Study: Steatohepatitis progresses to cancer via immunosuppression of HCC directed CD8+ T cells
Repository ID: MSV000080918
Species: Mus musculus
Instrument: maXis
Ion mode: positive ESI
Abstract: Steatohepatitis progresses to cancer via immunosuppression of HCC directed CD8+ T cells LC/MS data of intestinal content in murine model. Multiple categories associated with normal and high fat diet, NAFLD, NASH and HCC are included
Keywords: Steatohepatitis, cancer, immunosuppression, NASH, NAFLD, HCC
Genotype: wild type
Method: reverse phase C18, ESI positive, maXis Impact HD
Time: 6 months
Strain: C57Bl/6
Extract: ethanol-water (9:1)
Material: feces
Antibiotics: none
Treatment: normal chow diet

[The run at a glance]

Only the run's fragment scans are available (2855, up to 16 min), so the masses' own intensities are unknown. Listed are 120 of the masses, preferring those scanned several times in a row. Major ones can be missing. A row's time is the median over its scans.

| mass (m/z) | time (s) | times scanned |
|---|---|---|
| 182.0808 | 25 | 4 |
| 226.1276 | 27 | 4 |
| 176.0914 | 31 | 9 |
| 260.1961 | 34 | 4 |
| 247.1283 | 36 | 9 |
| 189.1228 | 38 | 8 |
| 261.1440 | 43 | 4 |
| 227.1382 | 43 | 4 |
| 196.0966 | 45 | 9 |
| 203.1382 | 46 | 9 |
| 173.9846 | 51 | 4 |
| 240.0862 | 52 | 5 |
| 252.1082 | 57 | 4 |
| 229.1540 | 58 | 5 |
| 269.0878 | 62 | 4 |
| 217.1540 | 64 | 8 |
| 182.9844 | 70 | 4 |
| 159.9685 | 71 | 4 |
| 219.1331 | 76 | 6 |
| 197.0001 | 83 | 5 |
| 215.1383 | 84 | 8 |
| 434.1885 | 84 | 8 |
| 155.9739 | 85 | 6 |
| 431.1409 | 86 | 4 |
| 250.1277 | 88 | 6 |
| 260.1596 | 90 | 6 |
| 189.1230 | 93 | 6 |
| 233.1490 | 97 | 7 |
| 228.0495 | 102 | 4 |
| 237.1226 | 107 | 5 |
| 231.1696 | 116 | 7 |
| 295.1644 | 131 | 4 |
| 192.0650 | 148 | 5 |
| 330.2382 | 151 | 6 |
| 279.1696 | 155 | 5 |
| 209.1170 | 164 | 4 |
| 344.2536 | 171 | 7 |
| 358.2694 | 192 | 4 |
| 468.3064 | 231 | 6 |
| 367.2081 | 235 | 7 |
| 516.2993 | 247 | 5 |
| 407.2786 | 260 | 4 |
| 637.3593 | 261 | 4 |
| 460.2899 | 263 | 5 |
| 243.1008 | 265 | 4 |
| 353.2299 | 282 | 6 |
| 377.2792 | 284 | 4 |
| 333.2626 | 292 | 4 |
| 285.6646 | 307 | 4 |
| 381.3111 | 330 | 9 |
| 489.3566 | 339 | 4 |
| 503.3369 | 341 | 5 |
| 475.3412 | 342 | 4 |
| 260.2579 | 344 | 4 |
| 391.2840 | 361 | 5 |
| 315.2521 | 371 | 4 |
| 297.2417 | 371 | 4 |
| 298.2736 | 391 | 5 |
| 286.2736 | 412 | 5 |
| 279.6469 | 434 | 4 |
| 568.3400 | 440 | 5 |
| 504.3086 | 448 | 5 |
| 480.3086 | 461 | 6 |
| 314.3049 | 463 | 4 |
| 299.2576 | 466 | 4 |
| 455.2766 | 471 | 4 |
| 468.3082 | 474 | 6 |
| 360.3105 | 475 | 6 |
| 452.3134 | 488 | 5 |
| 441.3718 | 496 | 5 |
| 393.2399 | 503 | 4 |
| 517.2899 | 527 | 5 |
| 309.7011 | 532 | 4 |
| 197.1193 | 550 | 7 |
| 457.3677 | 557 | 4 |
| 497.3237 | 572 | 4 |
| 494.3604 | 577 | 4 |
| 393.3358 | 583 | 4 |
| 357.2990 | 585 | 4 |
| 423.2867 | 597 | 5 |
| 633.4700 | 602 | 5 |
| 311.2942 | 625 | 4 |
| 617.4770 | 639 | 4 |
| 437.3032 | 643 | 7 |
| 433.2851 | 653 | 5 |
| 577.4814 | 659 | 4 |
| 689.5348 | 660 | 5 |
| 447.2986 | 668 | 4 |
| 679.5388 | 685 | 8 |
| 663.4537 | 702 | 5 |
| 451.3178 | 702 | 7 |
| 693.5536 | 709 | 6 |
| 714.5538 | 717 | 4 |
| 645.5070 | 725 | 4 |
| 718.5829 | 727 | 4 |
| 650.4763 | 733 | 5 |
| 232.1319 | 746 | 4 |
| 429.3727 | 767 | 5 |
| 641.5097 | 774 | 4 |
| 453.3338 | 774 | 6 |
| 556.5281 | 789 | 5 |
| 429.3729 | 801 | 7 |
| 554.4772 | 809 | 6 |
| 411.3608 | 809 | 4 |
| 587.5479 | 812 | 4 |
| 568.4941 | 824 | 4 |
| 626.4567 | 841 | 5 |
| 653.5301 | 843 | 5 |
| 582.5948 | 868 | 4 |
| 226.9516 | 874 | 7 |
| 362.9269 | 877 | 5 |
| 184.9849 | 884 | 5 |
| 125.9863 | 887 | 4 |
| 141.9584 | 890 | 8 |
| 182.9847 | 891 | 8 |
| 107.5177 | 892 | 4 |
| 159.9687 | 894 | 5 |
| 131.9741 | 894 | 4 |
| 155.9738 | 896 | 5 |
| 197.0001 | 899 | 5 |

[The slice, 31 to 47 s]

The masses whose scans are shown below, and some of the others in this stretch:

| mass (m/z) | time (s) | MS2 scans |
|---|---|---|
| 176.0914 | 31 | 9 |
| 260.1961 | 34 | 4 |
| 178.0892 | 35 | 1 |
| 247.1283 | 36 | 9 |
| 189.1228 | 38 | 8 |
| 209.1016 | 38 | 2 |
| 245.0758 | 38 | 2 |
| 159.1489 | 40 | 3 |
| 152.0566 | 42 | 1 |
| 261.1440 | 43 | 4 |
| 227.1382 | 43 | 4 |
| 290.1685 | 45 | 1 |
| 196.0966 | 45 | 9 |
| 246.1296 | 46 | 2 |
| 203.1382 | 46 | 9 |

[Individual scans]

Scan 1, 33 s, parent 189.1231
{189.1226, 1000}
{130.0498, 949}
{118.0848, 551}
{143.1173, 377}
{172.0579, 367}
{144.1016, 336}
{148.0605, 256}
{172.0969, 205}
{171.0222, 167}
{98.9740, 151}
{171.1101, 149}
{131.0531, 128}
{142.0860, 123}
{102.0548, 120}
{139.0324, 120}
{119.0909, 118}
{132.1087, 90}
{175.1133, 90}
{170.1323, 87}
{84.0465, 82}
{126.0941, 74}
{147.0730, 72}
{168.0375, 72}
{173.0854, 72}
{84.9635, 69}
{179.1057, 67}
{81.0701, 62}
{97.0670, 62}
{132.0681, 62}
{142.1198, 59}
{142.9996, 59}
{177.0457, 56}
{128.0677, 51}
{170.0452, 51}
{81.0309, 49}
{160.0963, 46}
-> Ion C8H17N2O3+, likely [M+H]+ of C8H16N2O3; structure open. Likely class: Carboxylic acids and derivatives.
Peak assignments:
m/z 189.1226 C8H17N2O3+ precursor
m/z 172.0969 C8H14NO3+ loss of NH3
m/z 160.0963 C7H14NO3+ loss of CH3N
m/z 144.1016 C7H14NO2+ loss of CH3NO
m/z 143.1173 C7H15N2O+ loss of CH2O2
m/z 142.0860 C7H12NO2+ loss of CH5NO
m/z 130.0498 C5H8NO3+ loss of C3H9N
m/z 102.0548 C4H8NO2+ loss of C4H9NO
m/z 81.0701 C6H9+ loss of C2H8N2O3
Candidates for C8H16N2O3 [M+H]+, with the chance of each:
0.15 4-carbamoyl-2-[(propan-2-yl)amino]butanoic acid, CC(C)NC(CCC(N)=O)C(=O)O
0.85 none of these

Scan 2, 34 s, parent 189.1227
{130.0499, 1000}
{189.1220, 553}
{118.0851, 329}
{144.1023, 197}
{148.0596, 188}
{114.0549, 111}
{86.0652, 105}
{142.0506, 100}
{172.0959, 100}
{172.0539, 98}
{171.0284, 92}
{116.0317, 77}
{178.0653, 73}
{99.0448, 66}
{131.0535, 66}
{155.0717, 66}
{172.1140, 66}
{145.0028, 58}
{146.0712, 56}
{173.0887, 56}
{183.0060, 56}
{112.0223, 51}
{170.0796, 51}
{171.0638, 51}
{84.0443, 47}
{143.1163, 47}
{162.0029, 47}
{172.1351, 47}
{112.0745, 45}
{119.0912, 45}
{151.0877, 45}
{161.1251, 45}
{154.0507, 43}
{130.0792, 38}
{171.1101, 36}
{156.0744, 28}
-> Ion C8H17N2O3+, likely [M+H]+ of C8H16N2O3; structure open.
Peak assignments:
m/z 189.1220 C8H17N2O3+ precursor
m/z 172.0959 C8H14NO3+ loss of NH3
m/z 144.1023 C7H14NO2+ loss of CH3NO
m/z 130.0499 C5H8NO3+ loss of C3H9N
m/z 114.0549 C5H8NO2+ loss of C3H9NO
m/z 99.0448 C5H7O2+ loss of C3H10N2O
m/z 84.0443 C4H6NO+ loss of C4H11NO2

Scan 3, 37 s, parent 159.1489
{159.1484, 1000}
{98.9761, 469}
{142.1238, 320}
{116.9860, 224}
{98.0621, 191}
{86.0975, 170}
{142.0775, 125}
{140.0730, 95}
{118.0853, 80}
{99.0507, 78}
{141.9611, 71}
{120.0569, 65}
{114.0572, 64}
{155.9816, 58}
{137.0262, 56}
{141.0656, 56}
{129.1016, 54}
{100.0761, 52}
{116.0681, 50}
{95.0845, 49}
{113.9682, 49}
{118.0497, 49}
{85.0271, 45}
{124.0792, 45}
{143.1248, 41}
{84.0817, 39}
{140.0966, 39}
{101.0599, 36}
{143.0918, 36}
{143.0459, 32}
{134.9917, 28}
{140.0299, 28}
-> Ion C8H19N2O+, likely [M+H]+ of C8H18N2O; structure open.

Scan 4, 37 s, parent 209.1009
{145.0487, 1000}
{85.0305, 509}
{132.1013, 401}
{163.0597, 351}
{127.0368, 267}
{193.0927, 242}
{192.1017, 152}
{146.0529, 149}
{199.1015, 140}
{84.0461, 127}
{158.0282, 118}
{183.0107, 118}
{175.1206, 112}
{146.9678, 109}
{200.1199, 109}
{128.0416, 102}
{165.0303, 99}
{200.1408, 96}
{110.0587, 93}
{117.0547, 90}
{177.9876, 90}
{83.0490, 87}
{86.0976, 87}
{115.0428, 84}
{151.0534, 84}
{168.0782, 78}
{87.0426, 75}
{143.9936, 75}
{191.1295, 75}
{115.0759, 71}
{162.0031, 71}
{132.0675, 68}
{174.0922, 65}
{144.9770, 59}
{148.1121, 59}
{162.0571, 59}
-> Ion C8H17O6+, likely [M+H]+ of C8H16O6; structure open. Much of the strong signal is not assigned to this ion.

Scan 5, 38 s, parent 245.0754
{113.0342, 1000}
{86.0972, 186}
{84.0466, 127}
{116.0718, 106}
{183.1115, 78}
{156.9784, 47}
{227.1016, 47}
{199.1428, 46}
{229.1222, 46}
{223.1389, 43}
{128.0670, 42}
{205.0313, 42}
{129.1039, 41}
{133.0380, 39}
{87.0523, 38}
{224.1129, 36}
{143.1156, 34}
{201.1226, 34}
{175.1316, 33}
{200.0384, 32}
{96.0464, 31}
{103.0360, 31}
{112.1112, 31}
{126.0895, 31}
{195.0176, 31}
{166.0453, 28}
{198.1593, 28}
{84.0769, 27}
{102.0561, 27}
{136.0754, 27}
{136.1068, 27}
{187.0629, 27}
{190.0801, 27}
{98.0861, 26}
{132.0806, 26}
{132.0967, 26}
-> Best ion formula, uncertain: C9H13N2O6+.
Peak assignments:
m/z 113.0342 C4H5N2O2+ loss of C5H8O4

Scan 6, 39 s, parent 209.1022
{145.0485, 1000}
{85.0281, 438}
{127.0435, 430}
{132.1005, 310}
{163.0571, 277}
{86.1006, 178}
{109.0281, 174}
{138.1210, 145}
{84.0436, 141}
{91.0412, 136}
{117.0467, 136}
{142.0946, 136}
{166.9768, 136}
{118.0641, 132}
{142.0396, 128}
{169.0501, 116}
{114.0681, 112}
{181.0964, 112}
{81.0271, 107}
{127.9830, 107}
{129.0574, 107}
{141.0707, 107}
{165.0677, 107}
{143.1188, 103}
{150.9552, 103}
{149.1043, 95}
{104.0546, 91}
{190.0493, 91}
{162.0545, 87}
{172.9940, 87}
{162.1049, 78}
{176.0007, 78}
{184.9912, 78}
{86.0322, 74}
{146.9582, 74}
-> Best ion formula, uncertain: C8H17O6+. Much of the strong signal is not assigned to this ion.

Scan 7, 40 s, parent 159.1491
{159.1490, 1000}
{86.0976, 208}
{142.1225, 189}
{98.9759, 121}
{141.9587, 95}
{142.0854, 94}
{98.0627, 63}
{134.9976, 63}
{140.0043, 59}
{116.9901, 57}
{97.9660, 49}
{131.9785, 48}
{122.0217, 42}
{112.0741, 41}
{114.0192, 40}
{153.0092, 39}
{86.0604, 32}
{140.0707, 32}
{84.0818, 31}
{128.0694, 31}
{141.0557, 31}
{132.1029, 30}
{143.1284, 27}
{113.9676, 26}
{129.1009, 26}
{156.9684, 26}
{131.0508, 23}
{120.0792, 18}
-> Ion C8H19N2O+, likely [M+H]+ of C8H18N2O; structure open.

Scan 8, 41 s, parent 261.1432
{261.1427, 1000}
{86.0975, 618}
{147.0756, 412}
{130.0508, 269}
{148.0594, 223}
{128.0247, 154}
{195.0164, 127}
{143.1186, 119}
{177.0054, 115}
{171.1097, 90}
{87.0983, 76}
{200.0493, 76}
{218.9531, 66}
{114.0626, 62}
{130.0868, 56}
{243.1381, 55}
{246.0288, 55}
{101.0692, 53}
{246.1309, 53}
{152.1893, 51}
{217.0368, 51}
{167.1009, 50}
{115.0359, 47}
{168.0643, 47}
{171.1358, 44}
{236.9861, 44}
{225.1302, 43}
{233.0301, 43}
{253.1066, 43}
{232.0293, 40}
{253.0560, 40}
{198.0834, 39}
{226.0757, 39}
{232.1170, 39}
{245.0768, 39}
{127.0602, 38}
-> Ion C11H21N2O5+, likely [M+H]+ of C11H20N2O5; structure open.
Peak assignments:
m/z 261.1427 C11H21N2O5+ precursor
m/z 232.1170 C10H18NO5+ loss of CH3N
m/z 168.0643 C8H10NO3+
m/z 148.0594 C5H10NO4+ loss of C6H11NO
m/z 147.0756 C5H11N2O3+ loss of C6H10O2
m/z 143.1186 C7H15N2O+ loss of C4H6O4
m/z 130.0868 C6H12NO2+ loss of C5H9NO3
m/z 130.0508 C5H8NO3+ loss of C6H13NO2

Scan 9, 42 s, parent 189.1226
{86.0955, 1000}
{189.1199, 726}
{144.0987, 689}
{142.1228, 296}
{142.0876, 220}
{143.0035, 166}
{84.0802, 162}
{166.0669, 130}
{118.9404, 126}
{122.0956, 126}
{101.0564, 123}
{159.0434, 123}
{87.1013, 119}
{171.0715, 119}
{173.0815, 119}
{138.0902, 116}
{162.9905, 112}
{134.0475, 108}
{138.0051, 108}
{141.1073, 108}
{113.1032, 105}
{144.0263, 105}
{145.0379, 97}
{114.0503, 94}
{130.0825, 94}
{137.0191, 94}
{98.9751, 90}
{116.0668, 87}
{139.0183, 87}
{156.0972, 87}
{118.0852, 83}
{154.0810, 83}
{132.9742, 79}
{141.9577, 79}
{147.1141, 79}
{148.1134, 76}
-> By mass alone: 142.1228 C8H16NO+, 122.0956 C8H12N+, 118.0852 C5H12NO2+, 86.0955 C5H12N+, 84.0802 C5H10N+.

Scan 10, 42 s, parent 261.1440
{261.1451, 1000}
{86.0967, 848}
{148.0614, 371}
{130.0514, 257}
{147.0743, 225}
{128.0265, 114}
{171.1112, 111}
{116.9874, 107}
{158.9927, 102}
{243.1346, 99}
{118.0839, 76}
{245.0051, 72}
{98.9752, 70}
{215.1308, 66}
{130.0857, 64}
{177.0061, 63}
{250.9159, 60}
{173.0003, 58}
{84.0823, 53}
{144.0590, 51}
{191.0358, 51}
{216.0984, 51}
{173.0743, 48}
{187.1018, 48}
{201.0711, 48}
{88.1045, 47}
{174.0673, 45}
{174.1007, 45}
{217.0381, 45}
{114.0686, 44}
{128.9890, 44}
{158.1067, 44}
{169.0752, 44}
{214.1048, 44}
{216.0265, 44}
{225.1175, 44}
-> Ion C11H21N2O5+, likely [M+H]+ of C11H20N2O5; structure open.
Peak assignments:
m/z 261.1451 C11H21N2O5+ precursor
m/z 243.1346 C11H19N2O4+ loss of H2O
m/z 130.0857 C6H12NO2+ loss of C5H9NO3
m/z 130.0514 C8H6N2+•
m/z 86.0967 C5H12N+ loss of C6H9NO5

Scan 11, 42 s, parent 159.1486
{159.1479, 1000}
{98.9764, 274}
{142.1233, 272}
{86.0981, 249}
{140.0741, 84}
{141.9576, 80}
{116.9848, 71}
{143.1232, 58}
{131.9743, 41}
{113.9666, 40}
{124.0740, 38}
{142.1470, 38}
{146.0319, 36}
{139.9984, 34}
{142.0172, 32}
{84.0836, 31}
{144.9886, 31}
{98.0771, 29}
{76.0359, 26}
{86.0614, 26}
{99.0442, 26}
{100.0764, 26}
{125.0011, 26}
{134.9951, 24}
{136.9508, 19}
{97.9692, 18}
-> Ion C8H19N2O+, likely [M+H]+ of C8H18N2O; structure open.

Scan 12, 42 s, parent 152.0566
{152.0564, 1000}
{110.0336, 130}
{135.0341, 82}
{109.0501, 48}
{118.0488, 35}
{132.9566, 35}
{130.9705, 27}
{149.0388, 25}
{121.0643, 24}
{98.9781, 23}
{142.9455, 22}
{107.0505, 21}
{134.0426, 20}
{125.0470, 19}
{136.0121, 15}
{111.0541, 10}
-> Composition C5H6N5O+; not identified further.

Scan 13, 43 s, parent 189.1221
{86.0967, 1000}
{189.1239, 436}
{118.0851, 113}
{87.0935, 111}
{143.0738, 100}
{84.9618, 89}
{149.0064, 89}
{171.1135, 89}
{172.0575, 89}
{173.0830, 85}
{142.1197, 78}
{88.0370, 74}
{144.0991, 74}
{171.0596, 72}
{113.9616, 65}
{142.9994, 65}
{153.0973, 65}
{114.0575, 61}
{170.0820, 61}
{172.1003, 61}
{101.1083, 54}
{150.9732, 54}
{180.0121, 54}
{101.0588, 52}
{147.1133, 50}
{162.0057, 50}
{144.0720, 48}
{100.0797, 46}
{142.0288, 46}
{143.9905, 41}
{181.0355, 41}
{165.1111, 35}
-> Ion C8H17N2O3+, likely [M+H]+ of C8H16N2O3; structure open. Likely class: Carboxylic acids and derivatives.
Peak assignments:
m/z 189.1239 C8H17N2O3+ precursor
m/z 171.1135 C8H15N2O2+ loss of H2O
m/z 147.1133 C6H15N2O2+ loss of C2H2O
m/z 101.0588 C5H9O2+ loss of C3H8N2O
m/z 86.0967 C5H12N+ loss of C3H5NO3

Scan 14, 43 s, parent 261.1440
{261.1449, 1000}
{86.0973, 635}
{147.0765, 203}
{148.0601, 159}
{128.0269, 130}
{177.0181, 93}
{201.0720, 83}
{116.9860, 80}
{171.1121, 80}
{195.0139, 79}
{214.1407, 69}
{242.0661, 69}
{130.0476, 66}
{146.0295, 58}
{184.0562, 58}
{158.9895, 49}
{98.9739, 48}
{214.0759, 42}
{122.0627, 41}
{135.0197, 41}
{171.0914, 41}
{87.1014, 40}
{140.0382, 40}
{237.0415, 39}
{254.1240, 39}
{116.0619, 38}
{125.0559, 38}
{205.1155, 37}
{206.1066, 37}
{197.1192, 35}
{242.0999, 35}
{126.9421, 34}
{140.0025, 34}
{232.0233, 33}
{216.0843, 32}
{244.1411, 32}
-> Composition C11H21N2O5+; not identified further.
Peak assignments:
m/z 261.1449 C11H21N2O5+ precursor
m/z 171.1121 C8H15N2O2+ loss of C3H6O3
m/z 171.0914 C11H11N2+
m/z 148.0601 C5H10NO4+ loss of C6H11NO
m/z 147.0765 C5H11N2O3+ loss of C6H10O2
m/z 125.0559 C2H9N2O4+ loss of C9H12O
m/z 86.0973 C5H12N+ loss of C6H9NO5

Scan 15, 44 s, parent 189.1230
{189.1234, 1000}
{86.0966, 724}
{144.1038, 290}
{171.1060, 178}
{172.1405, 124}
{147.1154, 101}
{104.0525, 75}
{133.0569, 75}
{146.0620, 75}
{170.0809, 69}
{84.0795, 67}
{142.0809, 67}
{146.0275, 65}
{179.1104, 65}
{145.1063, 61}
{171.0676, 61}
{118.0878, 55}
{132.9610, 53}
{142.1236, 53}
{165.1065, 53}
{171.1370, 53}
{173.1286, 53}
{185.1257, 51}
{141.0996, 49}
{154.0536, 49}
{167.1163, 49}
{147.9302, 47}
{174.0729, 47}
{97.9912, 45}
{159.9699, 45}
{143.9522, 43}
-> Ion C8H17N2O3+, likely [M+H]+ of C8H16N2O3; structure open.

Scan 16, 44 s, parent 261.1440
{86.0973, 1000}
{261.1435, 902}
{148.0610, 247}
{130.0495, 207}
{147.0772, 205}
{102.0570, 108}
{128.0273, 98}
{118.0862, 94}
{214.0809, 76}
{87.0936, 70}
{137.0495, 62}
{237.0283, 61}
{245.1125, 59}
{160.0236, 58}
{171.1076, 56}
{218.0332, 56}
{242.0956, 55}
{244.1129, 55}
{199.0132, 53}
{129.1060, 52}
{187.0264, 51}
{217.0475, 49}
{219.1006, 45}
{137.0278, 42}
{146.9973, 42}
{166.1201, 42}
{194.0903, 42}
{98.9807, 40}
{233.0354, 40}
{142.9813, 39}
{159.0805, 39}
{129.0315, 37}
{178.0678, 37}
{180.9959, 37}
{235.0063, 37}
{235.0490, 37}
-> [M+H]+ of C11H20N2O5; a weak lead is Isoleucylglutamate, CCC(C)C(N)C(=O)NC(CCC(=O)O)C(=O)O or something close to it. Likely class: Carboxylic acids and derivatives.
Peak assignments:
m/z 261.1435 C11H21N2O5+ precursor
m/z 245.1125 C10H17N2O5+ loss of CH4
m/z 160.0236 C5H6NO5+ loss of C6H15N
m/z 148.0610 C5H10NO4+ loss of C6H11NO
m/z 147.0772 C5H11N2O3+ loss of C6H10O2
m/z 130.0495 C5H8NO3+ loss of C6H13NO2
m/z 118.0862 C5H12NO2+ loss of C6H9NO3
m/z 86.0973 C5H12N+ loss of C6H9NO5

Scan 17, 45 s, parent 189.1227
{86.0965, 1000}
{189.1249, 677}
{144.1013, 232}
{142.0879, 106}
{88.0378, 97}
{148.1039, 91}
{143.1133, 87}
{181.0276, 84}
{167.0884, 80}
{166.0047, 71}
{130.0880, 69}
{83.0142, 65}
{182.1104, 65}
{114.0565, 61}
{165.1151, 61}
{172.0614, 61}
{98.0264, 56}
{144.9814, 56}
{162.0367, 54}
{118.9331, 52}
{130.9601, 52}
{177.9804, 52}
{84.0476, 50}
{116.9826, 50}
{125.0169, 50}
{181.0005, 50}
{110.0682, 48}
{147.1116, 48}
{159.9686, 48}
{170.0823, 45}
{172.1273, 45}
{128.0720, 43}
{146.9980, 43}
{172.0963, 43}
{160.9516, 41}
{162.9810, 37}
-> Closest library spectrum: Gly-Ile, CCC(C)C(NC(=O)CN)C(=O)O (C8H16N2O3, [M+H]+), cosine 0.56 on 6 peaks; too weak to name it. Ranked ion formulas (unconfirmed): C8H17N2O3+, score 0.15. Mass differences fit CH3NO to 144.1013. By mass alone: 86.0965 C5H12N+.

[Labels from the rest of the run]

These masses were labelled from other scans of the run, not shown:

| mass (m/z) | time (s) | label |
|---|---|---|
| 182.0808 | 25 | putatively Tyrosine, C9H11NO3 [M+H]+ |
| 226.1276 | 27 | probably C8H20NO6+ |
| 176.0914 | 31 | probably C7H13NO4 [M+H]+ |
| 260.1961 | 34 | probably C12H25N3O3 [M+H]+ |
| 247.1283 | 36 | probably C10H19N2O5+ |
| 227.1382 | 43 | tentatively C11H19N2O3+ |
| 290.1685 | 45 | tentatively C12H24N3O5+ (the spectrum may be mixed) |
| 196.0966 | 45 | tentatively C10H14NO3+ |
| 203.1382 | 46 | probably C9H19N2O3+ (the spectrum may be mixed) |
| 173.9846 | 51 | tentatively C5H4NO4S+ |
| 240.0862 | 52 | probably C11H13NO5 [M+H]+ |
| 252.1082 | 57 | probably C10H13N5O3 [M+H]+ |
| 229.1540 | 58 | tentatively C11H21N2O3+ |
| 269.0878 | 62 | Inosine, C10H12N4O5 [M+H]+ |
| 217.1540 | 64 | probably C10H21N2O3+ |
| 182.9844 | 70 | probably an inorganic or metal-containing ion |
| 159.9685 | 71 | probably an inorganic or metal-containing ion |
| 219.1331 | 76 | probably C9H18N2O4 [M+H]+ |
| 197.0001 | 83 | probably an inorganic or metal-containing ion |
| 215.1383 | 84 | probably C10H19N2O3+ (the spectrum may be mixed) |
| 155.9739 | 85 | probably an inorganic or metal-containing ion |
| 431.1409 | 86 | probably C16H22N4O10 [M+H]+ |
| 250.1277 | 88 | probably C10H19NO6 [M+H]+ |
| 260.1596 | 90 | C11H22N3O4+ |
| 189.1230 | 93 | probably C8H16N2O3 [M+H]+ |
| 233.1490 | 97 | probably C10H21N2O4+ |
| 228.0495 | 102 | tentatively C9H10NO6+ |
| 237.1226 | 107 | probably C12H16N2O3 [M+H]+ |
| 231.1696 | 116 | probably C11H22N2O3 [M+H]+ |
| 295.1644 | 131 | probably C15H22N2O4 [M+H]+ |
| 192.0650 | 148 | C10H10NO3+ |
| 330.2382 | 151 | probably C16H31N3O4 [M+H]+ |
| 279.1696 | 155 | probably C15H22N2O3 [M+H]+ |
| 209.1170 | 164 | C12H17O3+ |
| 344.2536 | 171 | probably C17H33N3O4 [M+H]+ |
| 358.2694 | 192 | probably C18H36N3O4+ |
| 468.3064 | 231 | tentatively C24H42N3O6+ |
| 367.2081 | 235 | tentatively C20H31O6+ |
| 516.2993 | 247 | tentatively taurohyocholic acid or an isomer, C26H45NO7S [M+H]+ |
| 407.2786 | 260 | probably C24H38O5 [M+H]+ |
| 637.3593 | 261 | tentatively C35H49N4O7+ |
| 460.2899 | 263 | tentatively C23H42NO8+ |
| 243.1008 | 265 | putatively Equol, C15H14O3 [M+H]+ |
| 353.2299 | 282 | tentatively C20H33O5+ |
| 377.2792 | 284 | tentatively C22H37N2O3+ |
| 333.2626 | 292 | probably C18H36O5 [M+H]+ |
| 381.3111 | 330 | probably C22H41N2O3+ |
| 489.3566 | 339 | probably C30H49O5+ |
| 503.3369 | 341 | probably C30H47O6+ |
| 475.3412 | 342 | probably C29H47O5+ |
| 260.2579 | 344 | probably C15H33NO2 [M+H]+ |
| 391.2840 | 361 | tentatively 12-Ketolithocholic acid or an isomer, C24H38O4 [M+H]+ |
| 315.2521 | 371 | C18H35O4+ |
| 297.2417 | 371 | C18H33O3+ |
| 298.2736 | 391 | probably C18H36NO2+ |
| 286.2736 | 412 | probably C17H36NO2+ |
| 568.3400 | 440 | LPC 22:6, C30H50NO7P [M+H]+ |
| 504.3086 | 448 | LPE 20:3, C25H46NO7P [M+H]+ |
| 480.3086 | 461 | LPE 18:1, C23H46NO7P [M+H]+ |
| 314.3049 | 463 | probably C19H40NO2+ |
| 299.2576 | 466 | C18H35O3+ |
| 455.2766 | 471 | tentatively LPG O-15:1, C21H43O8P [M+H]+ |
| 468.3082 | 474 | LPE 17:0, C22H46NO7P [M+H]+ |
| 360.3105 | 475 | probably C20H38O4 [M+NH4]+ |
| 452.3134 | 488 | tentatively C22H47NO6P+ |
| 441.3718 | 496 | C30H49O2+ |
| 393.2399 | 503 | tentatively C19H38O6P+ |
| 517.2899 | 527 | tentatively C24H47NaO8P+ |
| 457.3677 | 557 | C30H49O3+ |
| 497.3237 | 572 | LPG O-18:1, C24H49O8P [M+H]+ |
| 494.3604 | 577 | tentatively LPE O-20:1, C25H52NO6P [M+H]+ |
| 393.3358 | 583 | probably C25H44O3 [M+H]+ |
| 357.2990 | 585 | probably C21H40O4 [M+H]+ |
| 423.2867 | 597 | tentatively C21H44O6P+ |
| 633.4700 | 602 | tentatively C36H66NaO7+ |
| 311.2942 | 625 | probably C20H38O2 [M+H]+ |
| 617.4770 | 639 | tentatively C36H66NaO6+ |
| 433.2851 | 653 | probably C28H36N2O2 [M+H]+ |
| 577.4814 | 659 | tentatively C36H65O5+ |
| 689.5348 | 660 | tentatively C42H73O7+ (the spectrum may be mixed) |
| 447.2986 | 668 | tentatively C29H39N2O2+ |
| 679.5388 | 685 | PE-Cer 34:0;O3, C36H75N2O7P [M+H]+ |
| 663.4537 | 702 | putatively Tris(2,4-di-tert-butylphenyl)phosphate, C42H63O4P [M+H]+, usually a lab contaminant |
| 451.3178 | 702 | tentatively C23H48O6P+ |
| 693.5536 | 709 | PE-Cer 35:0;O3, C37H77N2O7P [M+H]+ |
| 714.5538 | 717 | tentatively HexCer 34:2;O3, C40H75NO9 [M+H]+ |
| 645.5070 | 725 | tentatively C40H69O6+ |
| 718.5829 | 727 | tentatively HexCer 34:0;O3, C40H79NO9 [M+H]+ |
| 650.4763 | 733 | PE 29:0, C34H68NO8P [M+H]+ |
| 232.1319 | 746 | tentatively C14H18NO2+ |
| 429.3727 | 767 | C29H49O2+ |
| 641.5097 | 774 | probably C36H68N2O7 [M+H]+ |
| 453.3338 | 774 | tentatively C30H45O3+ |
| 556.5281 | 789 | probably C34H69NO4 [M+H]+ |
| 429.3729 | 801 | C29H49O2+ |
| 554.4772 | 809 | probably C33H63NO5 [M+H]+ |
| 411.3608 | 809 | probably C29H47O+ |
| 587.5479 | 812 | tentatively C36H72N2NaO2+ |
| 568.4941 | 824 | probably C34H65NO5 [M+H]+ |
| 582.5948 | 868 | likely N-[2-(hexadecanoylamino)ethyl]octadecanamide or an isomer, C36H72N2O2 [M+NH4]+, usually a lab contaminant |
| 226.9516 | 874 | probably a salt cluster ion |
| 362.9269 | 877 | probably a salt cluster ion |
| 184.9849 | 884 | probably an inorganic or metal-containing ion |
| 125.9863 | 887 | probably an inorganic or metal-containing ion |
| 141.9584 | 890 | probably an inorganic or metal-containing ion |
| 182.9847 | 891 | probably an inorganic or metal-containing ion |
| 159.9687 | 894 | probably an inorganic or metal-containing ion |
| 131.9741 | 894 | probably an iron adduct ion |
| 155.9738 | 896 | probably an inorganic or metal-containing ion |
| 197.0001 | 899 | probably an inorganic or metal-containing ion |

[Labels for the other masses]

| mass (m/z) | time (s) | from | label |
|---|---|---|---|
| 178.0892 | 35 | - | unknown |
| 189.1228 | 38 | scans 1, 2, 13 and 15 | probably C8H16N2O3 [M+H]+ |
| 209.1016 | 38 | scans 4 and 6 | probably C8H16O6 [M+H]+ (the spectrum may be mixed) |
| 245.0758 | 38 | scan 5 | tentatively C9H13N2O6+ |
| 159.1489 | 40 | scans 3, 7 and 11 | probably C8H18N2O [M+H]+ |
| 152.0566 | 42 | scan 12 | probably C5H6N5O+ |
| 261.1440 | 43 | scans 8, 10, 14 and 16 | tentatively Isoleucylglutamate or an isomer, C11H20N2O5 [M+H]+ |
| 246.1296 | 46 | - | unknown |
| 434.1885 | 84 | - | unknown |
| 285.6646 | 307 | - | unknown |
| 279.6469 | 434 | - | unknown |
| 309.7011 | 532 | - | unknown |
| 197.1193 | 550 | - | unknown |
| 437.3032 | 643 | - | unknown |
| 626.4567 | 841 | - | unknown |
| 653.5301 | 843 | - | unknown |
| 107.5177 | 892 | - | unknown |